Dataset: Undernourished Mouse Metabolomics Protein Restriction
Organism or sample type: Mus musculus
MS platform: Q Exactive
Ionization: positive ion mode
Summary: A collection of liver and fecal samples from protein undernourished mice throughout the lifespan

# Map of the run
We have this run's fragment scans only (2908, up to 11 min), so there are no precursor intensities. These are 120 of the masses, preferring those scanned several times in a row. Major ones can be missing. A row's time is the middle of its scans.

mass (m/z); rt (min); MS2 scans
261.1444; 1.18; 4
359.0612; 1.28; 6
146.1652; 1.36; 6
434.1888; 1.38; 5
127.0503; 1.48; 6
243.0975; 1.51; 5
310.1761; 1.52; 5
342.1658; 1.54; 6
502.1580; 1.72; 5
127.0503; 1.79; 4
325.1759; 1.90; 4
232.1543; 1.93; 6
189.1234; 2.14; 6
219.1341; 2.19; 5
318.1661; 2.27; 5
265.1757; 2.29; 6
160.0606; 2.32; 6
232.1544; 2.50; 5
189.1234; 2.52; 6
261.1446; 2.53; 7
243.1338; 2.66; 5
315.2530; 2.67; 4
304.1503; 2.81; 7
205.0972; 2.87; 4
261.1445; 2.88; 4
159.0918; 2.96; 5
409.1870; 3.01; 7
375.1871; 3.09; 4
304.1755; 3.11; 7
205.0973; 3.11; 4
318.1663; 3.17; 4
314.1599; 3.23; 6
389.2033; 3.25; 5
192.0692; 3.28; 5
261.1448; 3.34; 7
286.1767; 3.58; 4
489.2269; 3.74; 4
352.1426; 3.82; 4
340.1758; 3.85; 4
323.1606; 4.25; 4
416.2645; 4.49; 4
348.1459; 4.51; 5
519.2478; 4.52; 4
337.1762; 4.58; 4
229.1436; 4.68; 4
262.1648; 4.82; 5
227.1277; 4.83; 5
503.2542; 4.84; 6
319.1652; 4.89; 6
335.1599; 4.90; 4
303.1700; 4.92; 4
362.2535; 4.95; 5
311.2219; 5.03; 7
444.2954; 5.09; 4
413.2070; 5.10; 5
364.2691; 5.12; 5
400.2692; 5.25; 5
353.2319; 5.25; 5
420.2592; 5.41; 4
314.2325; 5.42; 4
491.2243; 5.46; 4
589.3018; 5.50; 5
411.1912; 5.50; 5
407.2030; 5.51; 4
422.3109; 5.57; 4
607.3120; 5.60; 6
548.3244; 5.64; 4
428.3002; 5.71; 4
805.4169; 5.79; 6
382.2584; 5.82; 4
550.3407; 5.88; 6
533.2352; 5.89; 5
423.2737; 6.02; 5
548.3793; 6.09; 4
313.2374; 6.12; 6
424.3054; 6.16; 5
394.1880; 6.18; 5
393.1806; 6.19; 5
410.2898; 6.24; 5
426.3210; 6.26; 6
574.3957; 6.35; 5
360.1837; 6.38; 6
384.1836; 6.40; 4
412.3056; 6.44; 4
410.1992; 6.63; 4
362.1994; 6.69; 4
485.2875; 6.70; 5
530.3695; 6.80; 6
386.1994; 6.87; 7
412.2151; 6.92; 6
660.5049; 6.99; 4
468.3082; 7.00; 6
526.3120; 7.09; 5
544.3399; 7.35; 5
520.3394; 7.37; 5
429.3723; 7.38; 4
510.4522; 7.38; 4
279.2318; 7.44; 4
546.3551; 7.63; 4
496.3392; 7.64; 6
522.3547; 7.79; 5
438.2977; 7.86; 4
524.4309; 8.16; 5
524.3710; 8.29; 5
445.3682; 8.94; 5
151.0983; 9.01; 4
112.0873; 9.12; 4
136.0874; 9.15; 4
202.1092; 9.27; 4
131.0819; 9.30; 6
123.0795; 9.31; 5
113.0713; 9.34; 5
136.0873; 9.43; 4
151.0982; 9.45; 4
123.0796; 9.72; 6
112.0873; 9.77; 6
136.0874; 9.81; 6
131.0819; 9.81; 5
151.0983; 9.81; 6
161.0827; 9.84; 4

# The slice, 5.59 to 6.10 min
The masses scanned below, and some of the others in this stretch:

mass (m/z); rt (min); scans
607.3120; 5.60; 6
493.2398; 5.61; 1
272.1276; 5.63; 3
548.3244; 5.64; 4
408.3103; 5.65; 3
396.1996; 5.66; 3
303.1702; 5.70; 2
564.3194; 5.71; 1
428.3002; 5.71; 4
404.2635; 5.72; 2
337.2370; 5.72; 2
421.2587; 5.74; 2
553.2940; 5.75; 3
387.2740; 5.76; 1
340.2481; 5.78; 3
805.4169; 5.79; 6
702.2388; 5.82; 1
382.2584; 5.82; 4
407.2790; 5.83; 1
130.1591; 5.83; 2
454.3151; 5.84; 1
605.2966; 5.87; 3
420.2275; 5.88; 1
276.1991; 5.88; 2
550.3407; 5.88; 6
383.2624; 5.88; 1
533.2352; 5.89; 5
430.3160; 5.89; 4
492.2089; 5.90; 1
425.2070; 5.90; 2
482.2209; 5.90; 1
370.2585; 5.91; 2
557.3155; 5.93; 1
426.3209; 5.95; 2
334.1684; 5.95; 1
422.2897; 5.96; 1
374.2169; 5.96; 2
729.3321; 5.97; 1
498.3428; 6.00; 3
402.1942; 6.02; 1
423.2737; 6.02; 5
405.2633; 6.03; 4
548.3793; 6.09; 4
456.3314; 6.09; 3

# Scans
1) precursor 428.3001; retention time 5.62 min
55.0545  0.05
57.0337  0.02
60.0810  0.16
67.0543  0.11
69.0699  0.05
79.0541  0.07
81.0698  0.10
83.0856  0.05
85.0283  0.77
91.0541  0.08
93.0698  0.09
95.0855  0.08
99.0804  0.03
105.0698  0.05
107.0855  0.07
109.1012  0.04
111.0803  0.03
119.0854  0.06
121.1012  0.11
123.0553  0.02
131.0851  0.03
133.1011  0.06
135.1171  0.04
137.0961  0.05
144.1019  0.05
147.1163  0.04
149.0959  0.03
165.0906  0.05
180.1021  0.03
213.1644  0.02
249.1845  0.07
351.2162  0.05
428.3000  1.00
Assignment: [M+H]+ of CAR 16:2;O2, C23H41NO6 (rule-based lipid annotation). Only the carbons, unsaturation and extra oxygens of the chain are known.
Peaks:
- m/z 55.0545 C4H7+
- m/z 60.0810 C3H10N+
- m/z 67.0543 C5H7+
- m/z 69.0699 C5H9+
- m/z 79.0541 C6H7+
- m/z 81.0698 C6H9+
- m/z 83.0856 C6H11+
- m/z 85.0283 C4H5O2+
- m/z 91.0541 C7H7+
- m/z 93.0698 C7H9+
- m/z 95.0855 C7H11+
- m/z 99.0804 C6H11O+
- m/z 105.0698 C8H9+
- m/z 107.0855 C8H11+
- m/z 109.1012 C8H13+
- m/z 119.0854 C9H11+
- m/z 121.1012 C9H13+
- m/z 131.0851 C10H11+
- m/z 133.1011 C10H13+
- m/z 135.1171 C10H15+
- m/z 137.0961 C9H13O+
- m/z 144.1019 C7H14NO2+
- m/z 147.1163 C11H15+
- m/z 165.0906 C10H13O2+
- m/z 249.1845 C16H25O2+
- m/z 351.2162 C20H31O5+
- m/z 428.3000 C23H42NO6+ precursor

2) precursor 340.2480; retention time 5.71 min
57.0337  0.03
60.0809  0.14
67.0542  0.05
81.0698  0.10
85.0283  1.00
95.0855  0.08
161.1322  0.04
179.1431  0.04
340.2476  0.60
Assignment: CAR 12:2, C19H33NO4, [M+H]+; acylcarnitine by its class-specific fragments. Double-bond position and branching are not determined.
Peaks:
- m/z 60.0809 C3H10N+
- m/z 67.0542 C5H7+
- m/z 81.0698 C6H9+
- m/z 85.0283 C4H5O2+
- m/z 95.0855 C7H11+
- m/z 161.1322 C12H17+
- m/z 340.2476 C19H34NO4+ precursor

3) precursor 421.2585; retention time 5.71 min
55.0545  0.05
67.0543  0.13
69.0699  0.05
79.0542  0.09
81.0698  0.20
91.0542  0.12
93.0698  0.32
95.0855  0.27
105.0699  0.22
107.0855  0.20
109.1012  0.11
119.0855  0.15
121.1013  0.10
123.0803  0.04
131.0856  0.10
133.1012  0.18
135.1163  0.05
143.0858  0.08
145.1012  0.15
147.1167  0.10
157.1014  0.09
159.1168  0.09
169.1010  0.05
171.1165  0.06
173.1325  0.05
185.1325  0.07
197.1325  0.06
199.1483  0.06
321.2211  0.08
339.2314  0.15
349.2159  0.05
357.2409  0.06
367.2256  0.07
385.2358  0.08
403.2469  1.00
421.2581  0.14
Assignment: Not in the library, but it fragments like Bufalin (CC12CCC(O)CC1CCC1C2CCC2(C)C(c3ccc(=O)oc3)CCC12O) offset by +34.0055 = +H2O2. Formula C24H36O6, [M+H]+. The scaffold is a hypothesis.
Peaks:
- m/z 67.0543 C5H7+
- m/z 79.0542 C6H7+
- m/z 81.0698 C6H9+
- m/z 91.0542 C7H7+
- m/z 93.0698 C7H9+
- m/z 95.0855 C7H11+
- m/z 105.0699 C8H9+
- m/z 107.0855 C8H11+
- m/z 109.1012 C8H13+
- m/z 119.0855 C9H11+
- m/z 121.1013 C9H13+
- m/z 131.0856 C10H11+
- m/z 133.1012 C10H13+
- m/z 135.1163 C10H15+
- m/z 143.0858 C11H11+
- m/z 145.1012 C11H13+
- m/z 147.1167 C11H15+
- m/z 157.1014 C12H13+
- m/z 159.1168 C12H15+
- m/z 169.1010 C13H13+
- m/z 171.1165 C13H15+
- m/z 173.1325 C13H17+
- m/z 185.1325 C14H17+
- m/z 197.1325 C15H17+
- m/z 199.1483 C15H19+
- m/z 385.2358 C24H33O4+ (loss of 2 H2O)
- m/z 403.2469 C24H35O5+ (loss of H2O)
- m/z 421.2581 C24H37O6+ precursor

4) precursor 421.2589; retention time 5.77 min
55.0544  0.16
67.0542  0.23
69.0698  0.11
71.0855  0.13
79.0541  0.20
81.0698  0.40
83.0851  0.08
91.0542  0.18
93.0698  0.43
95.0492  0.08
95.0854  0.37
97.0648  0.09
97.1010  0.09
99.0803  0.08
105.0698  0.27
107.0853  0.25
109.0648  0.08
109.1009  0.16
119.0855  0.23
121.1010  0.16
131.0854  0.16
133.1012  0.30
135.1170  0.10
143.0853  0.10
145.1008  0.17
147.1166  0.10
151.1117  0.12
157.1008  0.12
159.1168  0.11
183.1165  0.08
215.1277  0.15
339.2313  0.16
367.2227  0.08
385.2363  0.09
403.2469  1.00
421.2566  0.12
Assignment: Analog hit: FA 18:4;O | [M+H-H2O]+ | delta +146.0579 | +C6H10O4. Ion formula C24H37O6+. The link is tentative.
Peaks:
- m/z 55.0544 C4H7+
- m/z 67.0542 C5H7+
- m/z 69.0698 C5H9+
- m/z 79.0541 C6H7+
- m/z 81.0698 C6H9+
- m/z 83.0851 C6H11+
- m/z 91.0542 C7H7+
- m/z 93.0698 C7H9+
- m/z 95.0492 C6H7O+
- m/z 95.0854 C7H11+
- m/z 97.0648 C6H9O+
- m/z 97.1010 C7H13+
- m/z 105.0698 C8H9+
- m/z 107.0853 C8H11+
- m/z 109.0648 C7H9O+
- m/z 109.1009 C8H13+
- m/z 119.0855 C9H11+
- m/z 121.1010 C9H13+
- m/z 131.0854 C10H11+
- m/z 133.1012 C10H13+
- m/z 135.1170 C10H15+
- m/z 143.0853 C11H11+
- m/z 145.1008 C11H13+
- m/z 147.1166 C11H15+
- m/z 157.1008 C12H13+
- m/z 159.1168 C12H15+
- m/z 183.1165 C14H15+
- m/z 215.1277 C11H19O4+
- m/z 403.2469 C24H35O5+ (loss of H2O)
- m/z 421.2566 C24H37O6+ precursor

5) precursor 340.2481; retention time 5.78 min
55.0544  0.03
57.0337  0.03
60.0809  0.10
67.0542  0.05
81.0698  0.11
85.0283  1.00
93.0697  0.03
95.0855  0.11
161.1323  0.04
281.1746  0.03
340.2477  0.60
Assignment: Fragments are those of a acylcarnitine. Mass fits CAR 12:2, C19H33NO4, as [M+H]+. Double-bond position and branching are not determined.
Peaks:
- m/z 60.0809 C3H10N+
- m/z 67.0542 C5H7+
- m/z 81.0698 C6H9+
- m/z 85.0283 C4H5O2+
- m/z 95.0855 C7H11+
- m/z 161.1323 C12H17+
- m/z 340.2477 C19H34NO4+ precursor

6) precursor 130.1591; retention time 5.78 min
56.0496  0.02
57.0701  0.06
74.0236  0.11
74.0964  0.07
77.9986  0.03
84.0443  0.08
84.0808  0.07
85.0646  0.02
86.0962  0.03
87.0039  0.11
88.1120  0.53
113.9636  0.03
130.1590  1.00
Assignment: The ion is C8H20N+. Estimated probability 1.00. Class: Organonitrogen compounds.
Peaks:
- m/z 57.0701 C4H9+ (loss of C4H11N)
- m/z 74.0964 C4H12N+ (loss of C4H8)
- m/z 86.0962 C5H12N+ (loss of C3H8)
- m/z 88.1120 C5H14N+ (loss of C3H6)
- m/z 130.1590 C8H20N+ precursor

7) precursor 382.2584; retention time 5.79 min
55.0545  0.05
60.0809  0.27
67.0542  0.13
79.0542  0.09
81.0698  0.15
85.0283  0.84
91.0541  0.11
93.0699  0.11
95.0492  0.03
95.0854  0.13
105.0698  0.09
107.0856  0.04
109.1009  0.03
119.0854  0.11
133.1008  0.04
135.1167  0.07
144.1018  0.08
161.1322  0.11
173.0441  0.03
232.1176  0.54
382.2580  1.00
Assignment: acylcarnitine; CAR 14:3;O; C21H35NO5; [M+H]+.
Peaks:
- m/z 55.0545 C4H7+
- m/z 60.0809 C3H10N+
- m/z 67.0542 C5H7+
- m/z 79.0542 C6H7+
- m/z 81.0698 C6H9+
- m/z 85.0283 C4H5O2+
- m/z 91.0541 C7H7+
- m/z 93.0699 C7H9+
- m/z 95.0854 C7H11+
- m/z 105.0698 C8H9+
- m/z 107.0856 C8H11+
- m/z 119.0854 C9H11+
- m/z 133.1008 C10H13+
- m/z 135.1167 C10H15+
- m/z 144.1018 C7H14NO2+
- m/z 161.1322 C12H17+
- m/z 232.1176 C10H18NO5+
- m/z 382.2580 C21H36NO5+ precursor

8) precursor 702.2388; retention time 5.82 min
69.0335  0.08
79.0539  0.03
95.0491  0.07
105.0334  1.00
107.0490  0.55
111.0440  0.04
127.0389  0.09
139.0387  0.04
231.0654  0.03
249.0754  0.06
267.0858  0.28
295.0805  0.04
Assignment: Ion C34H40NO15+, likely [M+NH4]+ of C34H36O15; structure open. Estimated probability 0.98.
Peaks:
- m/z 69.0335 C4H5O+
- m/z 95.0491 C6H7O+
- m/z 105.0334 C7H5O+
- m/z 107.0490 C7H7O+
- m/z 111.0440 C6H7O2+
- m/z 127.0389 C6H7O3+
- m/z 249.0754 C13H13O5+
- m/z 267.0858 C13H15O6+
- m/z 295.0805 C14H15O7+

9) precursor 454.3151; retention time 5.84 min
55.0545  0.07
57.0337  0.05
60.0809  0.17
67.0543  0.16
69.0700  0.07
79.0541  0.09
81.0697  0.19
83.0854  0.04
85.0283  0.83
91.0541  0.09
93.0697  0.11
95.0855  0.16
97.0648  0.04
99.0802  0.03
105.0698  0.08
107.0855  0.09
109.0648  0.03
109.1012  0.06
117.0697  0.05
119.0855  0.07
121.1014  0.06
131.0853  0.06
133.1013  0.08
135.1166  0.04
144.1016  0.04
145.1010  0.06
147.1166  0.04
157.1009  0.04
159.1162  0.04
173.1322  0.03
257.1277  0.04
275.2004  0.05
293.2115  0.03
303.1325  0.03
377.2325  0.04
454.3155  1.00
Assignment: Fragments are those of a acylcarnitine. Mass fits CAR 18:3;O2, C25H43NO6, as [M+H]+. The places of the oxygens and of any double bond are not determined.
Peaks:
- m/z 55.0545 C4H7+
- m/z 57.0337 C3H5O+
- m/z 60.0809 C3H10N+
- m/z 67.0543 C5H7+
- m/z 69.0700 C5H9+
- m/z 79.0541 C6H7+
- m/z 81.0697 C6H9+
- m/z 83.0854 C6H11+
- m/z 85.0283 C4H5O2+
- m/z 91.0541 C7H7+
- m/z 93.0697 C7H9+
- m/z 95.0855 C7H11+
- m/z 97.0648 C6H9O+
- m/z 105.0698 C8H9+
- m/z 107.0855 C8H11+
- m/z 109.1012 C8H13+
- m/z 117.0697 C9H9+
- m/z 119.0855 C9H11+
- m/z 121.1014 C9H13+
- m/z 131.0853 C10H11+
- m/z 133.1013 C10H13+
- m/z 135.1166 C10H15+
- m/z 144.1016 C7H14NO2+
- m/z 145.1010 C11H13+
- m/z 147.1166 C11H15+
- m/z 157.1009 C12H13+
- m/z 159.1162 C12H15+
- m/z 275.2004 C18H27O2+
- m/z 377.2325 C22H33O5+
- m/z 454.3155 C25H44NO6+ precursor

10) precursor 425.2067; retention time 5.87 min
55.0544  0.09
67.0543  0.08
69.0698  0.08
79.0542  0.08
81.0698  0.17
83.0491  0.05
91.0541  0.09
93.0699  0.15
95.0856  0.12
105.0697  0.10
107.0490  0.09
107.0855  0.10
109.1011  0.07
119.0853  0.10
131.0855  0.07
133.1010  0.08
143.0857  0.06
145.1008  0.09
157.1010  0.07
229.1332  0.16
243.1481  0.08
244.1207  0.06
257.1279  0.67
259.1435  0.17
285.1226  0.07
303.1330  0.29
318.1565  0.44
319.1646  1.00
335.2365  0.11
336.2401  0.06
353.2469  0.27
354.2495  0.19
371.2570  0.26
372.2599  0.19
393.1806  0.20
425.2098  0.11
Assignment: Ion C24H29N2O5+, likely [M+H]+ of C24H28N2O5; structure open. Estimated probability 0.81.
Peaks:
- m/z 55.0544 C4H7+
- m/z 67.0543 C5H7+
- m/z 69.0698 C5H9+
- m/z 79.0542 C6H7+
- m/z 81.0698 C6H9+
- m/z 83.0491 C5H7O+
- m/z 91.0541 C7H7+
- m/z 93.0699 C7H9+
- m/z 95.0856 C7H11+
- m/z 105.0697 C8H9+
- m/z 107.0490 C7H7O+
- m/z 107.0855 C8H11+
- m/z 109.1011 C8H13+
- m/z 119.0853 C9H11+
- m/z 131.0855 C10H11+
- m/z 133.1010 C10H13+
- m/z 143.0857 C11H11+
- m/z 145.1008 C11H13+
- m/z 157.1010 C12H13+
- m/z 229.1332 C14H17N2O+
- m/z 243.1481 C15H19N2O+
- m/z 257.1279 C15H17N2O2+
- m/z 259.1435 C15H19N2O2+
- m/z 285.1226 C16H17N2O3+
- m/z 303.1330 C16H19N2O4+
- m/z 318.1565 C17H22N2O4+•
- m/z 319.1646 C17H23N2O4+
- m/z 393.1806 C23H25N2O4+ (loss of CH4O)
- m/z 425.2098 C24H29N2O5+ precursor

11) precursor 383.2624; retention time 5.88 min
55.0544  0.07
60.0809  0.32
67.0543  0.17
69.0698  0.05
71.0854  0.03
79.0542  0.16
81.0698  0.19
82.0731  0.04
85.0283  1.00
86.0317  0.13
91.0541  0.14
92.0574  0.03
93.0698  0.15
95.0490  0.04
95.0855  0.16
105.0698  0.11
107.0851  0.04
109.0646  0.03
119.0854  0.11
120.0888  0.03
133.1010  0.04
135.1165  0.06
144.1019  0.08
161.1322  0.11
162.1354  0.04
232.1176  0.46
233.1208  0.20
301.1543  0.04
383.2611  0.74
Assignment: A weak lead: CAR 14:3;O, C21H35NO5, [M+H]+. The selected precursor is its M+1 isotope peak. Estimated probability 0.56.

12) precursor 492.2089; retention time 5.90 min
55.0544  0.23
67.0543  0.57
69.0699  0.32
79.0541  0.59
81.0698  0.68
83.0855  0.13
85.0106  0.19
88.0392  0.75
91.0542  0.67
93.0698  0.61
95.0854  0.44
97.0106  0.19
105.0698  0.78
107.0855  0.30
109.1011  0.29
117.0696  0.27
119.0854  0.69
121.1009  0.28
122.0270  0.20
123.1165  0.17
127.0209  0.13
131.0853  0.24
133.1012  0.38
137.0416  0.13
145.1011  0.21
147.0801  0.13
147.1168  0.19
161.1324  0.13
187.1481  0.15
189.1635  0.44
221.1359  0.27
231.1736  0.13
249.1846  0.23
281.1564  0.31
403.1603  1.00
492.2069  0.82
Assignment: Tentative formulas, best first: C21H34NO12+, score 0.66; C22H38NO7S2+, score 0.10. Under C21H34NO12+: assigned ions: 403.1603 C18H27O10+, 249.1846 C16H25O2+, 231.1736 C16H23O+, 189.1635 C14H21+, 187.1481 C14H19+, 161.1324 C12H17+, 147.1168 C11H15+, 147.0801 C10H11O+, 145.1011 C11H13+, 133.1012 C10H13+, 131.0853 C10H11+, 123.1165 C9H15+, 121.1009 C9H13+, 119.0854 C9H11+, 117.0696 C9H9+, 109.1011 C8H13+, 107.0855 C8H11+, 105.0698 C8H9+, 95.0854 C7H11+, 93.0698 C7H9+, 91.0542 C7H7+, 83.0855 C6H11+, 81.0698 C6H9+, 79.0541 C6H7+, 69.0699 C5H9+, 67.0543 C5H7+, 55.0544 C4H7+. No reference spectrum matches.

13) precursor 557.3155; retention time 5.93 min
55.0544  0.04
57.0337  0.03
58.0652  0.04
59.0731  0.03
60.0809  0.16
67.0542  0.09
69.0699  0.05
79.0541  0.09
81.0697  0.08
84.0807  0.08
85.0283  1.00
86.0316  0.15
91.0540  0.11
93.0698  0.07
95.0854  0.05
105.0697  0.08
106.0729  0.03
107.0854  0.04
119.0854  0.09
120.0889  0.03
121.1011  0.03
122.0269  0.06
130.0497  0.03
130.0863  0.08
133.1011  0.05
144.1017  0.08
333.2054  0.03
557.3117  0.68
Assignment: Low-mass fragments fit 144.1017 C7H14NO2+, 133.1011 C10H13+, 130.0863 C6H12NO2+, 119.0854 C9H11+, 105.0697 C8H9+, 93.0698 C7H9+, 91.0540 C7H7+, 85.0283 C4H5O2+, 84.0807 C5H10N+, 81.0697 C6H9+, 79.0541 C6H7+, 67.0542 C5H7+, 60.0809 C3H10N+. Often a marker: 85.0283 (the acylcarnitine marker); isomers are possible. Formula: undetermined. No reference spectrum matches.

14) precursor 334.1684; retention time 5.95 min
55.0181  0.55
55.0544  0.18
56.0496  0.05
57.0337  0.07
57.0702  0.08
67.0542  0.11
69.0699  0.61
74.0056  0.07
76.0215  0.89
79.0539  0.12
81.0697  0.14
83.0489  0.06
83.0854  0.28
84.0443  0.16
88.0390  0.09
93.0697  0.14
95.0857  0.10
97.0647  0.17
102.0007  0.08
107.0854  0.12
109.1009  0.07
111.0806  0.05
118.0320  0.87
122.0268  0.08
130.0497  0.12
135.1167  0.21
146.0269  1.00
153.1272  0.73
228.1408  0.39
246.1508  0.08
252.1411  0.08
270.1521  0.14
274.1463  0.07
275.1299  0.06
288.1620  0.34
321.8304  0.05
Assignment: Ion C15H28NO5S+, likely [M+H]+ of C15H27NO5S; structure open. Estimated probability 0.99. Class: Carboxylic acids and derivatives.
Peaks:
- m/z 55.0181 C3H3O+
- m/z 55.0544 C4H7+
- m/z 56.0496 C3H6N+
- m/z 57.0337 C3H5O+
- m/z 57.0702 C4H9+
- m/z 67.0542 C5H7+
- m/z 69.0699 C5H9+
- m/z 74.0056 C2H4NS+
- m/z 76.0215 C2H6NS+
- m/z 79.0539 C6H7+
- m/z 81.0697 C6H9+
- m/z 83.0489 C5H7O+
- m/z 83.0854 C6H11+
- m/z 84.0443 C4H6NO+
- m/z 88.0390 C3H6NO2+
- m/z 93.0697 C7H9+
- m/z 95.0857 C7H11+
- m/z 97.0647 C6H9O+
- m/z 102.0007 C3H4NOS+
- m/z 107.0854 C8H11+
- m/z 109.1009 C8H13+
- m/z 111.0806 C7H11O+
- m/z 118.0320 C4H8NOS+
- m/z 122.0268 C3H8NO2S+
- m/z 130.0497 C5H8NO3+
- m/z 135.1167 C10H15+
- m/z 146.0269 C5H8NO2S+
- m/z 153.1272 C10H17O+
- m/z 228.1408 C12H22NOS+
- m/z 252.1411 C14H22NOS+
- m/z 270.1521 C14H24NO2S+ (loss of CH2O2 + H2O)
- m/z 274.1463 C13H24NO3S+ (loss of C2H4O2)
- m/z 275.1299 C13H23O4S+ (loss of C2H5NO)
- m/z 288.1620 C14H26NO3S+ (loss of CH2O2)
Ranked candidates for C15H27NO5S [M+H]+:
- CCCCCCCC(CC(=O)O)SCC(NC(C)=O)C(=O)O (in silico), p=0.11
- CCCCCCCC(O)CC(=O)SCC(NC(C)=O)C(=O)O (in silico), p=0.04
- not listed, p=0.85

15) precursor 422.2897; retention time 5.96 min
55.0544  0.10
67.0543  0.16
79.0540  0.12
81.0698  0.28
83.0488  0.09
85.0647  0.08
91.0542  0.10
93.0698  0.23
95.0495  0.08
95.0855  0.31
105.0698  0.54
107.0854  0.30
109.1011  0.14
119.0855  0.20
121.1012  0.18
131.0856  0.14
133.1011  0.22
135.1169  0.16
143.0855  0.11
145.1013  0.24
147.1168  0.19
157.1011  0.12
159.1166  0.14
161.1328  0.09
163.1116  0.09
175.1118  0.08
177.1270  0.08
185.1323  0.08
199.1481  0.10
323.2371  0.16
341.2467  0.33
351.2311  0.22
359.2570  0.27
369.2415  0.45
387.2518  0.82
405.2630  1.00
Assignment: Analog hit: 12-Ketolithocholic acid | CC(CCC(=O)O)C1CCC2C3CCC4CC(O)CCC4(C)C3CC(=O)C12C | [M+NH4]+ | delta +13.9793 | +O -H2. Formula C24H36O5, [M+NH4]+. Suggests CH2 oxidized to a carbonyl. Treat the relationship as a lead only.
Peaks:
- m/z 55.0544 C4H7+
- m/z 67.0543 C5H7+
- m/z 79.0540 C6H7+
- m/z 81.0698 C6H9+
- m/z 83.0488 C5H7O+
- m/z 85.0647 C5H9O+
- m/z 91.0542 C7H7+
- m/z 93.0698 C7H9+
- m/z 95.0495 C6H7O+
- m/z 95.0855 C7H11+
- m/z 105.0698 C8H9+
- m/z 107.0854 C8H11+
- m/z 109.1011 C8H13+
- m/z 119.0855 C9H11+
- m/z 121.1012 C9H13+
- m/z 131.0856 C10H11+
- m/z 133.1011 C10H13+
- m/z 135.1169 C10H15+
- m/z 143.0855 C11H11+
- m/z 145.1013 C11H13+
- m/z 147.1168 C11H15+
- m/z 157.1011 C12H13+
- m/z 159.1166 C12H15+
- m/z 161.1328 C12H17+
- m/z 163.1116 C11H15O+
- m/z 175.1118 C12H15O+
- m/z 177.1270 C12H17O+
- m/z 185.1323 C14H17+
- m/z 199.1481 C15H19+
- m/z 323.2371 C23H31O+
- m/z 351.2311 C24H31O2+
- m/z 369.2415 C24H33O3+ (loss of 2 H2O + NH3)
- m/z 387.2518 C24H35O4+ (loss of H2O + NH3)
- m/z 405.2630 C24H37O5+ (loss of NH3)

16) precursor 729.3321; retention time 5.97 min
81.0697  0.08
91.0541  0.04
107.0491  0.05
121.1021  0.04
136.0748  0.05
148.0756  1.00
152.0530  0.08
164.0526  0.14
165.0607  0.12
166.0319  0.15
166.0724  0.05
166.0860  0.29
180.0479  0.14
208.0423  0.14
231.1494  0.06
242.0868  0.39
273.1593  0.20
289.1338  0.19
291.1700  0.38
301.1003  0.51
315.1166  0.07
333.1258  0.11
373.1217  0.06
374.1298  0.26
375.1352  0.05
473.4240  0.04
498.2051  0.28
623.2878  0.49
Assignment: Low-mass fragments fit 107.0491 C7H7O+, 81.0697 C6H9+. Formula: undetermined. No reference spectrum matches.

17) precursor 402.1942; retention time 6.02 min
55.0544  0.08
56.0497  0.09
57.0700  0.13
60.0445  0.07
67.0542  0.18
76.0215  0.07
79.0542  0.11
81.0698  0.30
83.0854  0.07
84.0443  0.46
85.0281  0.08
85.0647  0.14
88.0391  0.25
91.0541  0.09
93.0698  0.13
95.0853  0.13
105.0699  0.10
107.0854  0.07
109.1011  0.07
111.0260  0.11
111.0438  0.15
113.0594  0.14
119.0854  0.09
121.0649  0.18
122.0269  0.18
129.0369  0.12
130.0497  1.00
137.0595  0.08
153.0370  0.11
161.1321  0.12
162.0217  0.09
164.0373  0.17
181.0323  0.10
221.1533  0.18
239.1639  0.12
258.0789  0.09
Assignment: Tentative composition C19H32NO6S+. Estimated probability 0.79. Class: Carboxylic acids and derivatives.
Peaks:
- m/z 55.0544 C4H7+
- m/z 56.0497 C3H6N+
- m/z 57.0700 C4H9+
- m/z 60.0445 C2H6NO+
- m/z 67.0542 C5H7+
- m/z 76.0215 C2H6NS+
- m/z 79.0542 C6H7+
- m/z 81.0698 C6H9+
- m/z 83.0854 C6H11+
- m/z 84.0443 C4H6NO+
- m/z 85.0281 C4H5O2+
- m/z 85.0647 C5H9O+
- m/z 88.0391 C3H6NO2+
- m/z 91.0541 C7H7+
- m/z 93.0698 C7H9+
- m/z 95.0853 C7H11+
- m/z 105.0699 C8H9+
- m/z 107.0854 C8H11+
- m/z 109.1011 C8H13+
- m/z 111.0260 C6H7S+
- m/z 111.0438 C6H7O2+
- m/z 113.0594 C6H9O2+
- m/z 119.0854 C9H11+
- m/z 121.0649 C8H9O+
- m/z 122.0269 C3H8NO2S+
- m/z 129.0369 C6H9OS+
- m/z 130.0497 C5H8NO3+
- m/z 137.0595 C8H9O2+
- m/z 153.0370 C8H9OS+
- m/z 161.1321 C12H17+
- m/z 162.0217 C5H8NO3S+
- m/z 164.0373 C5H10NO3S+
- m/z 181.0323 C9H9O2S+
- m/z 221.1533 C14H21O2+
- m/z 239.1639 C14H23O3+
- m/z 258.0789 C11H16NO4S+

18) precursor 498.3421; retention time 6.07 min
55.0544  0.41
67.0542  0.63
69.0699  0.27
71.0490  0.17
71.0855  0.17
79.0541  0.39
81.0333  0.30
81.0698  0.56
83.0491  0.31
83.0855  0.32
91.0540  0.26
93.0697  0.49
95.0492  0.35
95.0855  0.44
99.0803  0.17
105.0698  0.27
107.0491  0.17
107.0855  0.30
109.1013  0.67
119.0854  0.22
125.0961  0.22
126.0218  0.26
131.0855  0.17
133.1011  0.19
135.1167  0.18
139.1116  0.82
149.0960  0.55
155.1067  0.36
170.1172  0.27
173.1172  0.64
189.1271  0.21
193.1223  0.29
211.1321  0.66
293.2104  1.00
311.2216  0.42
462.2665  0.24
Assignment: Tentative composition C27H48NO7+. This scan alone may not settle the call. Estimated probability 0.89.
Peaks:
- m/z 55.0544 C4H7+
- m/z 67.0542 C5H7+
- m/z 69.0699 C5H9+
- m/z 71.0490 C4H7O+
- m/z 71.0855 C5H11+
- m/z 79.0541 C6H7+
- m/z 81.0333 C5H5O+
- m/z 81.0698 C6H9+
- m/z 83.0491 C5H7O+
- m/z 83.0855 C6H11+
- m/z 91.0540 C7H7+
- m/z 93.0697 C7H9+
- m/z 95.0492 C6H7O+
- m/z 95.0855 C7H11+
- m/z 99.0803 C6H11O+
- m/z 105.0698 C8H9+
- m/z 107.0491 C7H7O+
- m/z 107.0855 C8H11+
- m/z 109.1013 C8H13+
- m/z 119.0854 C9H11+
- m/z 125.0961 C8H13O+
- m/z 131.0855 C10H11+
- m/z 133.1011 C10H13+
- m/z 135.1167 C10H15+
- m/z 139.1116 C9H15O+
- m/z 149.0960 C10H13O+
- m/z 155.1067 C9H15O2+
- m/z 170.1172 C9H16NO2+
- m/z 173.1172 C9H17O3+
- m/z 189.1271 C13H17O+
- m/z 193.1223 C12H17O2+
- m/z 211.1321 C12H19O3+
- m/z 293.2104 C18H29O3+
- m/z 311.2216 C18H31O4+

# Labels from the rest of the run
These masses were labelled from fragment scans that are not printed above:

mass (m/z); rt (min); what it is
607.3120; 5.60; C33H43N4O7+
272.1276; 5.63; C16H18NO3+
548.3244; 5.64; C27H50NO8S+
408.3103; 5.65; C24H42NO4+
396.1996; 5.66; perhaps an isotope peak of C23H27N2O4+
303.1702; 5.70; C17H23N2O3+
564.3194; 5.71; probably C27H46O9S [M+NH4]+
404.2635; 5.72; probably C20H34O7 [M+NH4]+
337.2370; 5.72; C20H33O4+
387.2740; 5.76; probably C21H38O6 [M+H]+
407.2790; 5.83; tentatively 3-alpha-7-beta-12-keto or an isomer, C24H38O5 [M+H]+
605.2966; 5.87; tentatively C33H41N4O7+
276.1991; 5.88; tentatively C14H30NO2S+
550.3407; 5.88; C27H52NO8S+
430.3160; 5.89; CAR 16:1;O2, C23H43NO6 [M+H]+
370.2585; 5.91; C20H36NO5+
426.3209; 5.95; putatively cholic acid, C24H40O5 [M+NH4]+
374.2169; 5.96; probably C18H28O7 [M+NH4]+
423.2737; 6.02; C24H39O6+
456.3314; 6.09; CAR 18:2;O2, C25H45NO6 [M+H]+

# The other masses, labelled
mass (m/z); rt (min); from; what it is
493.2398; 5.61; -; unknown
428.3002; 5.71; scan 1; CAR 16:2;O2, C23H41NO6 [M+H]+
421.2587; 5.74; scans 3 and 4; probably C24H36O6 [M+H]+
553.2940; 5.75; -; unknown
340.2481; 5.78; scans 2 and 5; CAR 12:2, C19H33NO4 [M+H]+
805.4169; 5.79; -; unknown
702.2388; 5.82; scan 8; probably C34H36O15 [M+NH4]+
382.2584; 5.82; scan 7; CAR 14:3;O, C21H35NO5 [M+H]+
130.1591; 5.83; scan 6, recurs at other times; C8H20N+ (perhaps background, or a peak's tail)
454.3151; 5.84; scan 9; CAR 18:3;O2, C25H43NO6 [M+H]+
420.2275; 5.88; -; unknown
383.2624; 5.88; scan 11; perhaps an isotope peak of C21H36NO5+
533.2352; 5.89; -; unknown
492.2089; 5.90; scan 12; unknown
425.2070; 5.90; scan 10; probably C24H28N2O5 [M+H]+
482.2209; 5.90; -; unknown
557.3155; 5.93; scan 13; unknown
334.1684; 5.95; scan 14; probably C15H27NO5S [M+H]+
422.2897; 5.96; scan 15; probably C24H36O5 [M+NH4]+
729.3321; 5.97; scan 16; unknown
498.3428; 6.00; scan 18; tentatively C27H48NO7+
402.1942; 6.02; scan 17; tentatively C19H32NO6S+
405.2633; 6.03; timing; probably [M+H]+ of the molecule that gives 422.2897 (C24H36O5)
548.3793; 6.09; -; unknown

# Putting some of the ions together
- At 5.96 min, 2 masses probably come from one molecule, C24H36O5: 422.2897 [M+NH4]+ and 405.2633 [M+H]+.